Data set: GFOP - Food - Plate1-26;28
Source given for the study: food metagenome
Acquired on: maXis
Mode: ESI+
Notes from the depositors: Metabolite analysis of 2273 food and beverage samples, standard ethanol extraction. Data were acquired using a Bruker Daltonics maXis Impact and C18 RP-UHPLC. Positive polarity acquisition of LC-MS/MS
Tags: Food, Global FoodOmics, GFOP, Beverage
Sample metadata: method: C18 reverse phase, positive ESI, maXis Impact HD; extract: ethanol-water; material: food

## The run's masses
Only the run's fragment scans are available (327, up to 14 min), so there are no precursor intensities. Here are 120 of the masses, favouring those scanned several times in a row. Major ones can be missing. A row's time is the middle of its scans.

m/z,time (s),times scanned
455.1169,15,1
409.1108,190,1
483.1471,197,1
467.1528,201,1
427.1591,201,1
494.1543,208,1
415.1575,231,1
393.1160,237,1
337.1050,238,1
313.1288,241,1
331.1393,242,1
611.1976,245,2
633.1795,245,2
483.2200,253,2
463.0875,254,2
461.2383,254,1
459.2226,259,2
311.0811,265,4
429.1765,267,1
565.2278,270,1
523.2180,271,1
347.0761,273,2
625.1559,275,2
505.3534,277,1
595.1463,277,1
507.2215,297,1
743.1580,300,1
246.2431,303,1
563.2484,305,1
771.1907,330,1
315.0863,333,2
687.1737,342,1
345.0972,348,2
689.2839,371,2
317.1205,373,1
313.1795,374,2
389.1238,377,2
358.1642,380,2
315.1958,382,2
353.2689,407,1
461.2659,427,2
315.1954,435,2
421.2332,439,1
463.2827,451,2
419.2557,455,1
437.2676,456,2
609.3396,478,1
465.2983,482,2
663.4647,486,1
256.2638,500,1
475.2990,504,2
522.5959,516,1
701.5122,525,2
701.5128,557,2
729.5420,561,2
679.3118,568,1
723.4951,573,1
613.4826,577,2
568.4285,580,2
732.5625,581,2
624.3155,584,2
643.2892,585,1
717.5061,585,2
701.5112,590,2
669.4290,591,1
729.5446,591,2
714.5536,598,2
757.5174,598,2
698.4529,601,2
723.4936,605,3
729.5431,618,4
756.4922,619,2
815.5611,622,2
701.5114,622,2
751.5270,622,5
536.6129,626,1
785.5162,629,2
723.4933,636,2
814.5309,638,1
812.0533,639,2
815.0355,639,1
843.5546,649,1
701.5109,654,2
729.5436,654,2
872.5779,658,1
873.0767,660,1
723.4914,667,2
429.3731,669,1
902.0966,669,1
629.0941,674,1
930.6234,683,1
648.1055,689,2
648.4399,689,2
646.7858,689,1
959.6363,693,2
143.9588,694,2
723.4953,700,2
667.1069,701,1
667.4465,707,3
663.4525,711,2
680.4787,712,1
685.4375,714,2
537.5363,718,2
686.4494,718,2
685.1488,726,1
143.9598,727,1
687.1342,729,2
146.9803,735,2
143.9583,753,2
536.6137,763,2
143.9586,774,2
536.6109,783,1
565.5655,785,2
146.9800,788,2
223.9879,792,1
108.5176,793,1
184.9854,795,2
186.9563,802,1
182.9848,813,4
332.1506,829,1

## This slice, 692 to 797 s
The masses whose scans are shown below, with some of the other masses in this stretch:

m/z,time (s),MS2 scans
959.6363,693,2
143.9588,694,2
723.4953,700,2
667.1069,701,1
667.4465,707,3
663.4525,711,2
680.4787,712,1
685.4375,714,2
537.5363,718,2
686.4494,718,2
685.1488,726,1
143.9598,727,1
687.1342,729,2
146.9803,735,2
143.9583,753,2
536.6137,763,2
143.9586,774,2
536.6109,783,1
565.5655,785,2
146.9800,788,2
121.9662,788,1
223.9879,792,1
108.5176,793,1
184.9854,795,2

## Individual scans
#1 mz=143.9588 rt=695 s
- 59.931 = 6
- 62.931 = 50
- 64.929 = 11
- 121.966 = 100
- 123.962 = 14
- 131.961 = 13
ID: Reads as inorganic or metal-containing ion. Confidence 0.80.

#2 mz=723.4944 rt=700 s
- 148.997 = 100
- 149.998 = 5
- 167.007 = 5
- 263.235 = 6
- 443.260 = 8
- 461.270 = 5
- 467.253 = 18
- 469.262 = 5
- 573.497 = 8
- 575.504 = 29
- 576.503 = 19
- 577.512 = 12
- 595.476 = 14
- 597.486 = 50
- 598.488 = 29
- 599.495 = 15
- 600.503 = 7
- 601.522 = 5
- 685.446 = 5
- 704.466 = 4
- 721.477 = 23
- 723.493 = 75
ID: Tentatively CCCCCC=CCC=CCCCCCCCC(=O)OCC(COP(=O)(O)OCC)OC(=O)CCCCCCCCCCCCCCC or a related isomer (C39H73O8P, [M+Na]+). Confidence 0.53. Likely class: Glycerophospholipids.
Assigned peaks: 723.493: precursor | 573.497: C34H70O4P+ | 467.253: C23H41NaO6P+ | 167.007: C2H9NaO5P+ | 148.997: C2H7NaO4P+

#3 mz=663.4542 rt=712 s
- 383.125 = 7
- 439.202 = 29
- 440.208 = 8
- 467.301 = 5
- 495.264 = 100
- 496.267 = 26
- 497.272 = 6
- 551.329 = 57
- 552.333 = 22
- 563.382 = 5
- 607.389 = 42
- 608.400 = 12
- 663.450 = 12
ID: Putatively Tris(2,4-di-tert-butylphenyl)phosphate (C42H63O4P, [M+H]+): CC(C)(C)c1ccc(OP(=O)(Oc2ccc(C(C)(C)C)cc2C(C)(C)C)Oc2ccc(C(C)(C)C)cc2C(C)(C)C)c(C(C)(C)C)c1. Belongs to Organic phosphoric acids and derivatives.
Assigned peaks: 663.450: precursor | 608.400: C38H57O4P+• | 607.389: C38H56O4P+ | 551.329: C34H48O4P+ | 495.264: C30H40O4P+ | 439.202: C26H32O4P+

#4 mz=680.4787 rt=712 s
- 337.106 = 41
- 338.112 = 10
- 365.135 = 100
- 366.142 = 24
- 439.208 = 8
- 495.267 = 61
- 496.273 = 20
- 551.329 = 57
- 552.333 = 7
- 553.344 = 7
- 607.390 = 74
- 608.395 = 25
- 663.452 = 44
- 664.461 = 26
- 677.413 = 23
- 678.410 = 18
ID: Appears at about the same time as scan 3, and together they fit one molecule, C42H63O4P, as [M+H]+ there and [M+NH4]+ here. So this ion is probably C42H67NO4P+.
Assigned peaks: 664.461: C42H65O4P+• | 663.452: C42H64O4P+ | 607.390: C38H56O4P+ | 553.344: C34H50O4P+ | 551.329: C34H48O4P+ | 496.273: C30H41O4P+• | 495.267: C30H40O4P+

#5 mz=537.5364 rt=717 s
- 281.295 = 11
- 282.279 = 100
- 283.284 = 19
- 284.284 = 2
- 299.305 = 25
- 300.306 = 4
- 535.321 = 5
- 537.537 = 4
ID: Tentatively N-[2-(hexadecanoylamino)ethyl]hexadecanamide, CCCCCCCCCCCCCCCC(=O)NCCNC(=O)CCCCCCCCCCCCCCC or a related isomer (C34H68N2O2, [M+H]+). Confidence 0.68. Likely class: Fatty Acyls.
Assigned peaks: 537.537: precursor | 299.305: C18H39N2O+ | 282.279: C18H36NO+ | 281.295: C18H37N2+

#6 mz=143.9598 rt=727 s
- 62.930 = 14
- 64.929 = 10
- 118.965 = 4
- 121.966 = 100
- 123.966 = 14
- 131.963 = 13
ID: Reads as inorganic or metal-containing ion. Confidence 0.80.

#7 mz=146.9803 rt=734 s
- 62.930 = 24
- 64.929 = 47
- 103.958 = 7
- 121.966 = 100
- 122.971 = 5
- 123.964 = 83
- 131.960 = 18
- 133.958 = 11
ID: Reads as inorganic or metal-containing ion. Confidence 0.80.

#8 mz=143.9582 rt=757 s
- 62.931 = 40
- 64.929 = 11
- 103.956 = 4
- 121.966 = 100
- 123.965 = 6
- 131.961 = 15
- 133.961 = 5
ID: Reads as inorganic or metal-containing ion. Confidence 0.80.

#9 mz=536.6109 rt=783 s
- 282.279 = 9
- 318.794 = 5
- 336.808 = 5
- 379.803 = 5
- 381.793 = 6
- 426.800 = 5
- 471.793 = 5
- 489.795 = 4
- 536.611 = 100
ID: Reads as inorganic or metal-containing ion. Confidence 0.80.

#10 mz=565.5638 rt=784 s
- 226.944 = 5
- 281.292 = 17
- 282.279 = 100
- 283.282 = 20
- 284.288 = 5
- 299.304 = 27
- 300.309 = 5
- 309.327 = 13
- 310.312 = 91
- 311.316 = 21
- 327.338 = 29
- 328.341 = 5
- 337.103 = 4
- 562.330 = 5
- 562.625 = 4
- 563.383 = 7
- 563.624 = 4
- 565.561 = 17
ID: Tentatively N-[2-(hexadecanoylamino)ethyl]octadecanamide, CCCCCCCCCCCCCCCCCC(=O)NCCNC(=O)CCCCCCCCCCCCCCC or a related isomer (C36H72N2O2, [M+H]+). Confidence 0.64. Likely class: Fatty Acyls.
Assigned peaks: 565.561: precursor | 327.338: C20H43N2O+ | 310.312: C20H40NO+ | 309.327: C20H41N2+ | 299.304: C18H39N2O+ | 282.279: C18H36NO+

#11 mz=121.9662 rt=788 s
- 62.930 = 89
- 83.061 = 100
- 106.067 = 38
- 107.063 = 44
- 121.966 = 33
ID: Reads as inorganic or metal-containing ion. A better scan would help confirm this. Confidence 0.72.

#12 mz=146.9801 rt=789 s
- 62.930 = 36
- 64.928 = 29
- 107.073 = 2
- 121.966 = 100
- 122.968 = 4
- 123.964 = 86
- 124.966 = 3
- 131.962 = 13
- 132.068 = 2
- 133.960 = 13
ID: Reads as inorganic or metal-containing ion. Confidence 0.80.

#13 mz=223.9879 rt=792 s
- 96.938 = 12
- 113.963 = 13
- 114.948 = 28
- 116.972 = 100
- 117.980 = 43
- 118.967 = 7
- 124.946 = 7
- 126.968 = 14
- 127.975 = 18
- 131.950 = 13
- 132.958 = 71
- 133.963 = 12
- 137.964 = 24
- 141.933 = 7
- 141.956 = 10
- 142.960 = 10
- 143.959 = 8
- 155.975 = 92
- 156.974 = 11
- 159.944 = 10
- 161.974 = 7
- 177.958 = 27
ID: Reads as inorganic or metal-containing ion. Confidence 0.80.

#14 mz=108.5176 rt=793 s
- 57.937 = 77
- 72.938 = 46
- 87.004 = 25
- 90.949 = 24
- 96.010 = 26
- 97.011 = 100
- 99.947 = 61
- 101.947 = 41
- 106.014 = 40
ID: Reads as inorganic or metal-containing ion. A better scan would help confirm this. Confidence 0.75.

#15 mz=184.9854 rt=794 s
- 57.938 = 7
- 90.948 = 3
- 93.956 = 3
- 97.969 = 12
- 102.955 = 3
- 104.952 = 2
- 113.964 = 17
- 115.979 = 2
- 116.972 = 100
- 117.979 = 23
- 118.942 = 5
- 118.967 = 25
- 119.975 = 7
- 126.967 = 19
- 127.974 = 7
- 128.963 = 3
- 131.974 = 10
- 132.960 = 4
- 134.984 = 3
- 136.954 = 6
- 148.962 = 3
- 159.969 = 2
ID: Reads as inorganic or metal-containing ion. Confidence 0.80.

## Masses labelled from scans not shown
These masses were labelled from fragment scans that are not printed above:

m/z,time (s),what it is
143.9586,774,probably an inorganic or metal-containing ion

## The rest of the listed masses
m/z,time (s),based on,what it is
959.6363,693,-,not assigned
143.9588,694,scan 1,probably an inorganic or metal-containing ion
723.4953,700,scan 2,"tentatively CCCCCC=CCC=CCCCCCCCC(=O)OCC(COP(=O)(O)OCC)OC(=O)CCCCCCCCCCCCCCC or an isomer, C39H73O8P [M+Na]+"
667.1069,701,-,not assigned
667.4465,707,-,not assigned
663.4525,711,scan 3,"putatively Tris(2,4-di-tert-butylphenyl)phosphate, C42H63O4P [M+H]+, usually a lab contaminant"
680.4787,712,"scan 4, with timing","probably [M+NH4]+ of the molecule that gives 663.4525 (putatively Tris(2,4-di-tert-butylphenyl)phosphate), usually a lab contaminant"
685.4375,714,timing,"probably [M+Na]+ of the molecule that gives 663.4525 (putatively Tris(2,4-di-tert-butylphenyl)phosphate), usually a lab contaminant"
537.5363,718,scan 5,"tentatively N-[2-(hexadecanoylamino)ethyl]hexadecanamide or an isomer, C34H68N2O2 [M+H]+, usually a lab contaminant"
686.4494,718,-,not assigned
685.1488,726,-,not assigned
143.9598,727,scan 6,probably an inorganic or metal-containing ion
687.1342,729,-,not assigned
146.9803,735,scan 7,probably an inorganic or metal-containing ion
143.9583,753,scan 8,probably an inorganic or metal-containing ion
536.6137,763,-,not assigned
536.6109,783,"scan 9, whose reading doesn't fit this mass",not assigned
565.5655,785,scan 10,"tentatively N-[2-(hexadecanoylamino)ethyl]octadecanamide or an isomer, C36H72N2O2 [M+H]+, usually a lab contaminant"
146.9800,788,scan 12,probably an inorganic or metal-containing ion
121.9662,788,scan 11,probably an inorganic or metal-containing ion
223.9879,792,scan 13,probably an inorganic or metal-containing ion
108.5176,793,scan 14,probably an inorganic or metal-containing ion
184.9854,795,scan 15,probably an inorganic or metal-containing ion

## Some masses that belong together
- At 711 s, 3 masses probably come from one molecule, putatively Tris(2,4-di-tert-butylphenyl)phosphate (C42H63O4P), usually a lab contaminant: 663.4525 [M+H]+, 685.4375 [M+Na]+ and 680.4787 [M+NH4]+.